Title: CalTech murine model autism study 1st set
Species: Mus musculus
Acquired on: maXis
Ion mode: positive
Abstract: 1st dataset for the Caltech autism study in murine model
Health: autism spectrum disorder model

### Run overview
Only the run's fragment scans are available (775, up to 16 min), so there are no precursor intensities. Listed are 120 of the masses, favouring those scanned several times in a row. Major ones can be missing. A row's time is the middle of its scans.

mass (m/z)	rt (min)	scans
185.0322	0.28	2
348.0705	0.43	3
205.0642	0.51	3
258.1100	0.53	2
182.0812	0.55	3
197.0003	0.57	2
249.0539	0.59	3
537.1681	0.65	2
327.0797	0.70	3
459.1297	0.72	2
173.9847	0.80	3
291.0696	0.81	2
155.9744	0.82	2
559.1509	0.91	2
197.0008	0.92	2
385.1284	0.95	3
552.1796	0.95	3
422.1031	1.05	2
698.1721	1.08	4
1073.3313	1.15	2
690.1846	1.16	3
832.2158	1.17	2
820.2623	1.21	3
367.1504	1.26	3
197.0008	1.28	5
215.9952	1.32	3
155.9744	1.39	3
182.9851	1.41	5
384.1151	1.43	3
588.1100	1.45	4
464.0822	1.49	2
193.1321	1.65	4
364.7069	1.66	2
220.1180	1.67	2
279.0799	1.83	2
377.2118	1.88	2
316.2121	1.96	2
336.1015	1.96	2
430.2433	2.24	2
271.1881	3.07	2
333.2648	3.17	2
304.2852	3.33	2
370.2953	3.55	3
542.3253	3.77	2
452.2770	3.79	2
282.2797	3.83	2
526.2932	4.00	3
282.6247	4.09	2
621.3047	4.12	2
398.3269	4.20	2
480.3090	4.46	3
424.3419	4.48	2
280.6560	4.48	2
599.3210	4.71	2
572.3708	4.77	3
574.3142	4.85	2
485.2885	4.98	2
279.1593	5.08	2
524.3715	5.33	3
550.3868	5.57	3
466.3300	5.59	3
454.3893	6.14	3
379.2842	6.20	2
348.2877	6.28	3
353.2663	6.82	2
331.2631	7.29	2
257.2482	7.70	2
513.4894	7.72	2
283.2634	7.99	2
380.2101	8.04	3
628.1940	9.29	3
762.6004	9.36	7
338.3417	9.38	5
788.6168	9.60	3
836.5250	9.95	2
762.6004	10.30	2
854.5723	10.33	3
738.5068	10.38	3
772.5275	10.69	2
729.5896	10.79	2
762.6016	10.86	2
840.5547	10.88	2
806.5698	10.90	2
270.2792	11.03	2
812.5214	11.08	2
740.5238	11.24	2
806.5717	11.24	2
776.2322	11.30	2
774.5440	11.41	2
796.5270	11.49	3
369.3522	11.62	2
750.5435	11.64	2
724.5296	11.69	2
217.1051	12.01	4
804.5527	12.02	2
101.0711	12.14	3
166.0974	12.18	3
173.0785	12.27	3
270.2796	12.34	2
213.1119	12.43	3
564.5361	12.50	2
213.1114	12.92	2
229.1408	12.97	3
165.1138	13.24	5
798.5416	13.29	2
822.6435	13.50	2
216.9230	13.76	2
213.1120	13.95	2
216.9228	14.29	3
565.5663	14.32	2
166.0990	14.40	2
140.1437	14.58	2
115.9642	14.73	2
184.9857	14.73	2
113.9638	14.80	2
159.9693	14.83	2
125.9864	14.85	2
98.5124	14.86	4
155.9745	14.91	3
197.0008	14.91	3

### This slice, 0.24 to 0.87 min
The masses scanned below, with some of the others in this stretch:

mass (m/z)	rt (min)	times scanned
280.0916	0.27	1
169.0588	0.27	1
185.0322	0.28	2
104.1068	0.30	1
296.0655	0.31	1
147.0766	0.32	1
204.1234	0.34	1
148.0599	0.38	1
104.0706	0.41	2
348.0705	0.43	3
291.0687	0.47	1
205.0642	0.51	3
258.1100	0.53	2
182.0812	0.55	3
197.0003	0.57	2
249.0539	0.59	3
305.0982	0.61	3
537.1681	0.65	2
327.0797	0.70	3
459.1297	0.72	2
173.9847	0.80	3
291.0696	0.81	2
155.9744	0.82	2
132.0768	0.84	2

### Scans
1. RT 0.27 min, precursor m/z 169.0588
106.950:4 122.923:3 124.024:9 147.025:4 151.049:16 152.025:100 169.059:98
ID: The ion is C5H10N2NaO3+. This ion alone may not settle the call.

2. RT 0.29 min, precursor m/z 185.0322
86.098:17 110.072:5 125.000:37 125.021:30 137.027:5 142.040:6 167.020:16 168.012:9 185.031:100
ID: The ion is C5H10KN2O3+. This ion alone may not settle the call.

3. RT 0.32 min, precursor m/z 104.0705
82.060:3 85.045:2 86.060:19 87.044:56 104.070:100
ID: The ion is C4H10NO2+. Estimated probability 0.91.
Peaks: m/z 104.070 precursor | m/z 87.044 C4H7O2+ (loss of NH3) | m/z 86.060 C4H8NO+ (loss of H2O)
Structure candidates, most likely first: gamma-Butyrolactone, O=C1CCCO1 as [M+NH4]+ (0.14) | gamma-Aminobutyric acid, NCCCC(=O)O as [M+H]+ (0.10) | HBA, CC(O)CC(N)=O as [M+H]+ (0.08) | other (0.68)

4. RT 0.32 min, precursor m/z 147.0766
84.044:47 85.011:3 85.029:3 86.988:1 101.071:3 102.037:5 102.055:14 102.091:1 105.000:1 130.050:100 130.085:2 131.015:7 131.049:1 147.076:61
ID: The ion is C5H11N2O3+. Estimated probability 1.00. Likely class: Carboxylic acids and derivatives.
Peaks: m/z 147.076 precursor | m/z 130.050 C5H8NO3+ (loss of NH3) | m/z 102.055 C4H8NO2+ (loss of CH3NO) | m/z 84.044 C4H6NO+ (loss of CH5NO2)

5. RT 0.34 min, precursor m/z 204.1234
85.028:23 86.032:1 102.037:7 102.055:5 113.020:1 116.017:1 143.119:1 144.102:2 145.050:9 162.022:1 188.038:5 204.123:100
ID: The ion is C9H18NO4+. Estimated probability 1.00.
Peaks: m/z 204.123 precursor | m/z 144.102 C7H14NO2+ (loss of C2H4O2) | m/z 102.055 C4H8NO2+ | m/z 85.028 C4H5O2+

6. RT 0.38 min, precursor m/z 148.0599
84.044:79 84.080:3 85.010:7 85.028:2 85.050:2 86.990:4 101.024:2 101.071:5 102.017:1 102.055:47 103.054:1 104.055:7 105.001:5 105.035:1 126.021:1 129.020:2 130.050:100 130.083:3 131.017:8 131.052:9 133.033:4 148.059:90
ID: Best structure, with high confidence: glutamic acid, NC(CCC(=O)O)C(=O)O (C5H9NO4, [M+H]+). Estimated probability 0.91.
Peaks: m/z 148.059 precursor | m/z 130.050 C5H8NO3+ (loss of H2O) | m/z 102.055 C4H8NO2+ (loss of CH2O2) | m/z 84.044 C4H6NO+ (loss of CH2O2 + H2O)
Structure candidates for C5H9NO4 [M+H]+, most likely first: glutamic acid, NC(CCC(=O)O)C(=O)O (0.91) | other (0.09)

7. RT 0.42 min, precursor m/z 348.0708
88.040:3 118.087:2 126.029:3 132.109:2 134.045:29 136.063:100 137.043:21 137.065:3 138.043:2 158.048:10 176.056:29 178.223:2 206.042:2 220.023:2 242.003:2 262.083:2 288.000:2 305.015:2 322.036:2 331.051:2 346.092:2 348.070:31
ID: [M+H]+ of C10H14N5O7P; probably adenosine 5'-monophosphate, Nc1ncnc2c1ncn2C1OC(COP(=O)(O)O)C(O)C1O or a near isomer. Estimated probability 0.90.
Peaks: m/z 348.070 precursor | m/z 176.056 C7H6N5O+
Structure candidates for C10H14N5O7P [M+H]+, most likely first: adenosine 5'-monophosphate, Nc1ncnc2c1ncn2C1OC(COP(=O)(O)O)C(O)C1O (0.37) | 2'-Adenylic acid, Nc1ncnc2c1ncn2C1OC(CO)C(O)C1OP(=O)(O)O (0.06) | 3'-AMP, Nc1ncnc2c1ncn2C1OC(CO)C(OP(=O)(O)O)C1O (0.05) | Nc1ncnc2c1ncn2C1(O)OCC(OCP(=O)(O)O)C1O (0.04) | 7-(5-O-phosphono-ribofuranosyl)-7H-purin-2-amine, N=c1nc2ncn(C3OC(COP(=O)(O)O)C(O)C3O)c2c[nH]1 (0.04) | other (0.44)

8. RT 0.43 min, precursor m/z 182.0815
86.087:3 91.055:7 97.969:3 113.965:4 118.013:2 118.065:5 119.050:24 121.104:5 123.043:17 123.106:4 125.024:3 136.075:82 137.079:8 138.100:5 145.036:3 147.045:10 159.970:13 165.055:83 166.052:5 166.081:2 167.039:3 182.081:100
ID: [M+H]+ of C9H11NO3, probably Tyrosine, NC(Cc1ccc(O)cc1)C(=O)O. Estimated probability 0.87.
Peaks: m/z 182.081 precursor | m/z 165.055 C9H9O3+ (loss of NH3) | m/z 136.075 C8H10NO+ tyrosine immonium | m/z 123.043 C7H7O2+ (loss of C2H5NO) | m/z 119.050 C8H7O+ (loss of CH5NO2) | m/z 118.065 C8H8N+ (loss of CH2O2 + H2O) | m/z 91.055 C7H7+ benzyl/tropylium
Structure candidates for C9H11NO3 [M+H]+, most likely first: Tyrosine, NC(Cc1ccc(O)cc1)C(=O)O (0.87) | other (0.13)

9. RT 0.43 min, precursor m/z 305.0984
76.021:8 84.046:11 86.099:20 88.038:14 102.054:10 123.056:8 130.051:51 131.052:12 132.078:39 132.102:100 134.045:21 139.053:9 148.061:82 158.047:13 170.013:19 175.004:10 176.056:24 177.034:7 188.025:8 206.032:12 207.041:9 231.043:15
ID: [M+H]+ of C11H16N2O8; a weak lead is spaglumic acid, CC(=O)NC(CC(=O)O)C(=O)NC(CCC(=O)O)C(=O)O or something close to it. Estimated probability 0.70.
Peaks: m/z 206.032 C9H6N2O4+• | m/z 176.056 C9H8N2O2+• | m/z 158.047 C9H6N2O+• | m/z 148.061 C5H10NO4+ | m/z 134.045 C4H8NO4+ | m/z 132.102 C6H14NO2+ | m/z 130.051 C8H6N2+• | m/z 102.054 C4H8NO2+ | m/z 88.038 C3H6NO2+
Structure candidates for C11H16N2O8 [M+H]+, most likely first: spaglumic acid, CC(=O)NC(CC(=O)O)C(=O)NC(CCC(=O)O)C(=O)O (0.21) | CC(=O)NC(CC(=O)NC(CCC(=O)O)C(=O)O)C(=O)O (0.13) | CC(=O)OC(=O)C(N)CCC(=O)OC(=O)C(N)CC(=O)O (0.04) | other (0.62)

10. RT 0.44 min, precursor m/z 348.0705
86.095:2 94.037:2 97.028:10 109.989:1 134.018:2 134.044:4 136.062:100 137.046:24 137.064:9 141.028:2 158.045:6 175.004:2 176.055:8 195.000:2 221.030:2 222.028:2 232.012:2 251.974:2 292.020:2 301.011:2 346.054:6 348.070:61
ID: [M+H]+ of C10H14N5O7P; best candidate, uncertain: adenosine 5'-monophosphate, Nc1ncnc2c1ncn2C1OC(COP(=O)(O)O)C(O)C1O. Estimated probability 0.59.
Peaks: m/z 348.070 precursor | m/z 137.046 C5H5N4O+ | m/z 136.062 C5H6N5+ | m/z 134.044 C4H8NO4+ | m/z 97.028 C5H5O2+
Structure candidates for C10H14N5O7P [M+H]+, most likely first: adenosine 5'-monophosphate, Nc1ncnc2c1ncn2C1OC(COP(=O)(O)O)C(O)C1O (0.59) | 2'-Adenylic acid, Nc1ncnc2c1ncn2C1OC(CO)C(O)C1OP(=O)(O)O (0.09) | 7-(5-O-phosphono-ribofuranosyl)-7H-purin-2-amine, N=c1nc2ncn(C3OC(COP(=O)(O)O)C(O)C3O)c2c[nH]1 (0.08) | 3'-AMP, Nc1ncnc2c1ncn2C1OC(CO)C(OP(=O)(O)O)C1O (0.06) | other (0.18)

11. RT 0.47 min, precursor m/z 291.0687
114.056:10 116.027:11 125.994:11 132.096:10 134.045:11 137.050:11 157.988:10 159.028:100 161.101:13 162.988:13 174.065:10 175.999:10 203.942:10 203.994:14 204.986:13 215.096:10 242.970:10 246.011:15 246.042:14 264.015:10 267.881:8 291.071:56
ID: [M+Na]+ of C10H12N4O5, probably Inosine, O=c1nc[nH]c2c1ncn2C1OC(CO)C(O)C1O. This ion alone may not settle the call. Estimated probability 0.85.
Peaks: m/z 291.071 precursor | m/z 246.011 C8H5N3NaO5+ (loss of C2H7N) | m/z 134.045 C4H8NO4+

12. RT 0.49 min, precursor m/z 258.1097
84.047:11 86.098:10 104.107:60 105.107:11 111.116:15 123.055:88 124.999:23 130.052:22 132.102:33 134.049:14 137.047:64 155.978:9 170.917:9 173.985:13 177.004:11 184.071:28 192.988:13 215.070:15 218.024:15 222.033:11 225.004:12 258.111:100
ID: Best ion formula, uncertain: C8H21NO6P+.

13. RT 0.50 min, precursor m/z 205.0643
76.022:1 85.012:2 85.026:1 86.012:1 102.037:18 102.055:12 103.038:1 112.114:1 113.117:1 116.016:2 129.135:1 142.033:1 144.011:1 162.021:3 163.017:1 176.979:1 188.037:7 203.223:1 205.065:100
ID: C7H13N2O3S+; most likely C7H12N2O3S as [M+H]+. No structure assigned. Estimated probability 0.85. Likely class: Carboxylic acids and derivatives.
Peaks: m/z 205.065 precursor | m/z 188.037 C7H10NO3S+ (loss of NH3) | m/z 162.021 C5H8NO3S+ (loss of C2H5N) | m/z 144.011 C5H6NO2S+ (loss of C2H7NO) | m/z 116.016 C4H6NOS+ (loss of C3H7NO2) | m/z 102.055 C4H8NO2+ | m/z 102.037 C4H8NS+ | m/z 76.022 C2H6NS+
Structure candidates for C7H12N2O3S [M+H]+, most likely first: 2-[(2-methyl-1,3-thiazolidine-4-carbonyl)amino]acetic acid, CC1NC(C(=O)NCC(=O)O)CS1 (0.32) | other (0.68)

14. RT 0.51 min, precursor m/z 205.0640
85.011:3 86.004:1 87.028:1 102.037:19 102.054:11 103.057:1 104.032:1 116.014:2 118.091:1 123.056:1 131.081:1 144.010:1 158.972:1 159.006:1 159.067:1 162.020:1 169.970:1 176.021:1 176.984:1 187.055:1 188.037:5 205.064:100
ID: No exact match. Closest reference: Cys-gly, NC(CS)C(=O)NCC(=O)O ([M+H]+ 179.0485), shifted by +26.0157 (+C2H2). That gives C7H12N2O3S ([M+H]+). Likely change: C2H2 more (two carbons and a double bond). Treat the relationship as a lead only.
Peaks: m/z 205.064 precursor | m/z 188.037 C7H10NO3S+ (loss of NH3) | m/z 162.020 C5H8NO3S+ (loss of C2H5N) | m/z 144.010 C5H6NO2S+ (loss of C2H7NO) | m/z 102.054 C4H8NO2+ | m/z 102.037 C4H8NS+ | m/z 85.011 C4H5S+

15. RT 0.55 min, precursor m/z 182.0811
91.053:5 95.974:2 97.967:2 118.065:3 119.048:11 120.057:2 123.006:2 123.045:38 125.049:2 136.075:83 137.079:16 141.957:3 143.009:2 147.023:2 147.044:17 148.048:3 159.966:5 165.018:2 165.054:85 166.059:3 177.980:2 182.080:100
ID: [M+H]+, C9H11NO3, NC(Cc1ccc(O)cc1)C(=O)O, Tyrosine [level 2].
Peaks: m/z 182.080 precursor | m/z 165.054 C9H9O3+ (loss of NH3) | m/z 147.044 C9H7O2+ (loss of H2O + NH3) | m/z 136.075 C8H10NO+ (loss of CH2O2) | m/z 123.045 C7H7O2+ (loss of C2H5NO) | m/z 119.048 C8H7O+ (loss of CH5NO2) | m/z 91.053 C7H7+ (loss of C2H5NO3)

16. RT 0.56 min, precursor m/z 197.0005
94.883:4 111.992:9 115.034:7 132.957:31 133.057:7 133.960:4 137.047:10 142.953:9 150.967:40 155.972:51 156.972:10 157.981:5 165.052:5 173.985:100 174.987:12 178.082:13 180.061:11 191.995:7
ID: Likely inorganic or metal-containing ion. Estimated probability 0.80.

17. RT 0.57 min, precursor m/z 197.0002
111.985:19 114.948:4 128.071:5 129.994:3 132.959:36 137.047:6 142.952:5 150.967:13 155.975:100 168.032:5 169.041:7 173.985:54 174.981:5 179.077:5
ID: Likely inorganic or metal-containing ion. Estimated probability 0.80.

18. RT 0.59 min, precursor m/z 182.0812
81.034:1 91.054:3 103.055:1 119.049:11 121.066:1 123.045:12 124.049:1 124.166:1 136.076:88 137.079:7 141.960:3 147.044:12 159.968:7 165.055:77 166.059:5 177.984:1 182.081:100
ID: Level 2: Tyrosine | C9H11NO3 | [M+H]+ | NC(Cc1ccc(O)cc1)C(=O)O.
Peaks: m/z 182.081 precursor | m/z 165.055 C9H9O3+ (loss of NH3) | m/z 147.044 C9H7O2+ (loss of H2O + NH3) | m/z 136.076 C8H10NO+ (loss of CH2O2) | m/z 119.049 C8H7O+ (loss of CH5NO2)

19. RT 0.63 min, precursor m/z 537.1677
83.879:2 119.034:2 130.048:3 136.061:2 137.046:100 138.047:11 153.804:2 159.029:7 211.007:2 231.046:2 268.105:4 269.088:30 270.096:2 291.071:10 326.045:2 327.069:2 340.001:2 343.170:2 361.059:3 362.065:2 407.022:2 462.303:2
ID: The ion is C20H25N8O10+. Estimated probability 0.91.
Peaks: m/z 137.046 C5H5N4O+

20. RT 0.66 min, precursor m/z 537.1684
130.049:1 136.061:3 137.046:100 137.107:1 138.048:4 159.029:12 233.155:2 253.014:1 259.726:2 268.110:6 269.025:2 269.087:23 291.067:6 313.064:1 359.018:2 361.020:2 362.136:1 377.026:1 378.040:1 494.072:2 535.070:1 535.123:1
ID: The ion is C20H25N8O10+. Estimated probability 0.91. Likely class: Purine nucleosides.
Peaks: m/z 137.046 C5H5N4O+

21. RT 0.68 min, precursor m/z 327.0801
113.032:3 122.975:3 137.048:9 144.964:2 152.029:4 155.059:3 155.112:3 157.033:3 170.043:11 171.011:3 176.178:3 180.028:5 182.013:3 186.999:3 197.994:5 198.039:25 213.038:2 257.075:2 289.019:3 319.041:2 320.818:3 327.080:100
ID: C11H16N2NaO8+; most likely C11H16N2O8 as [M+Na]+. No structure assigned. This ion alone may not settle the call. Estimated probability 0.81.
Peaks: m/z 327.080 precursor | m/z 213.038 C9H9O6+ | m/z 198.039 C8H8NO5+ | m/z 180.028 C8H6NO4+ | m/z 170.043 C7H8NO4+ | m/z 155.059 C10H7N2+ | m/z 113.032 C2H6N2NaO2+

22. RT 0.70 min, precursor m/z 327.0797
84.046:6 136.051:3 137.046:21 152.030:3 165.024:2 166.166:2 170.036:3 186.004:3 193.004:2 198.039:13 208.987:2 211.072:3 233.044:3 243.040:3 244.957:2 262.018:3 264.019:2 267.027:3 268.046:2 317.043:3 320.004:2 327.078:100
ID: C11H16N2NaO8+; most likely C11H16N2O8 as [M+Na]+. No structure assigned. This ion alone may not settle the call. Estimated probability 0.82.
Peaks: m/z 327.078 precursor | m/z 268.046 C11H10NO7+ | m/z 211.072 C9H11N2O4+ | m/z 198.039 C8H8NO5+ | m/z 170.036 C11H6O2+• | m/z 152.030 C5H7NNaO3+ | m/z 137.046 C7H7NO2+• | m/z 136.051 C8H8O2+•

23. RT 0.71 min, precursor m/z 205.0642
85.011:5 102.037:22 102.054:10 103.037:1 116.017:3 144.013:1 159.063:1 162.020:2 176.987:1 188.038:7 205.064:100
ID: C7H13N2O3S+; most likely C7H12N2O3S as [M+H]+. No structure assigned. Estimated probability 0.76.
Peaks: m/z 205.064 precursor | m/z 188.038 C7H10NO3S+ (loss of NH3) | m/z 116.017 C4H6NOS+ (loss of C3H7NO2) | m/z 102.054 C4H8NO2+ | m/z 102.037 C4H8NS+ | m/z 85.011 C4H5S+
Structure candidates for C7H12N2O3S [M+H]+, most likely first: 2-[(2-methyl-1,3-thiazolidine-4-carbonyl)amino]acetic acid, CC1NC(C(=O)NCC(=O)O)CS1 (0.24) | C=CSCC(N)C(=O)NCC(=O)O (in silico) (0.04) | other (0.72)

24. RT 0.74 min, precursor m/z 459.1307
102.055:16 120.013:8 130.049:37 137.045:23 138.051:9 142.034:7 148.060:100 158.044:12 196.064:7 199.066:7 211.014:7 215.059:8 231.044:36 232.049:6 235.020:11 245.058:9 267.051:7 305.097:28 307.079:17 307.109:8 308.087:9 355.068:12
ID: Small ions: 130.049 C5H8NO3+, 102.055 C4H8NO2+. No confident formula. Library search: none.

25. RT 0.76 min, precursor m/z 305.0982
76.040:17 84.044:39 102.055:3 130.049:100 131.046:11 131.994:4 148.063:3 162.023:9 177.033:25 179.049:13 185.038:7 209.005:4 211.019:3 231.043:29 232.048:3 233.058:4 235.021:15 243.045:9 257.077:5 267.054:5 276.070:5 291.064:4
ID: C11H17N2O8+; most likely C11H16N2O8 as [M+H]+. No structure assigned. Estimated probability 0.89.
Peaks: m/z 276.070 C10H14NO8+ (loss of CH3N) | m/z 257.077 C10H13N2O6+ (loss of CH4O2) | m/z 131.046 C4H7N2O3+ | m/z 130.049 C5H8NO3+ | m/z 84.044 C4H6NO+ | m/z 76.040 C2H6NO2+
Structure candidates for C11H16N2O8 [M+H]+, most likely first: spaglumic acid, CC(=O)NC(CC(=O)O)C(=O)NC(CCC(=O)O)C(=O)O (0.13) | CC(=O)NC(CC(=O)NC(CCC(=O)O)C(=O)O)C(=O)O (0.08) | other (0.79)

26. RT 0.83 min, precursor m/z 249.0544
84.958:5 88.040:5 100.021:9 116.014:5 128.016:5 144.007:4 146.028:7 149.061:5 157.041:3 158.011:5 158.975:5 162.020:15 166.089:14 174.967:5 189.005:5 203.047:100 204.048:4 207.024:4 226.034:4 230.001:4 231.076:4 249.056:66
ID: Formula candidates: C8H13N2O5S+, score 0.22. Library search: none.

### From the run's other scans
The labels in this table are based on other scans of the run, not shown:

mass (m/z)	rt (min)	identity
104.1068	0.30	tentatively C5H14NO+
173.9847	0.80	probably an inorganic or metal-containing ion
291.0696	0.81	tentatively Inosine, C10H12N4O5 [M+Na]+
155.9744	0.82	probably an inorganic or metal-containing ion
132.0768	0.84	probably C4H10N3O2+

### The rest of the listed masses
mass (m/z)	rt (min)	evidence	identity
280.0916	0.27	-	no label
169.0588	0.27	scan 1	probably C5H10N2NaO3+
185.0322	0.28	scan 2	probably C5H10KN2O3+
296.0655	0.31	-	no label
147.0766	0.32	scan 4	C5H11N2O3+
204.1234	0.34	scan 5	C9H18NO4+
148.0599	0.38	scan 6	glutamic acid, C5H9NO4 [M+H]+
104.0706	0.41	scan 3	C4H10NO2+
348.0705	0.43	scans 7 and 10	likely adenosine 5'-monophosphate or an isomer, C10H14N5O7P [M+H]+
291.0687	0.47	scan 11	likely Inosine, C10H12N4O5 [M+Na]+
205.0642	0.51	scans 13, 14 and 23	probably C7H12N2O3S [M+H]+
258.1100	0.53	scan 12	tentatively C8H21NO6P+
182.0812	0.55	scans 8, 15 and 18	likely Tyrosine, C9H11NO3 [M+H]+
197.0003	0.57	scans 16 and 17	probably an inorganic or metal-containing ion
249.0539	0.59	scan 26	no label
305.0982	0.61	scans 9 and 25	tentatively spaglumic acid or an isomer, C11H16N2O8 [M+H]+
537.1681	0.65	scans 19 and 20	C20H25N8O10+
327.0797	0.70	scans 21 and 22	probably C11H16N2O8 [M+Na]+
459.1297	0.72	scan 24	no label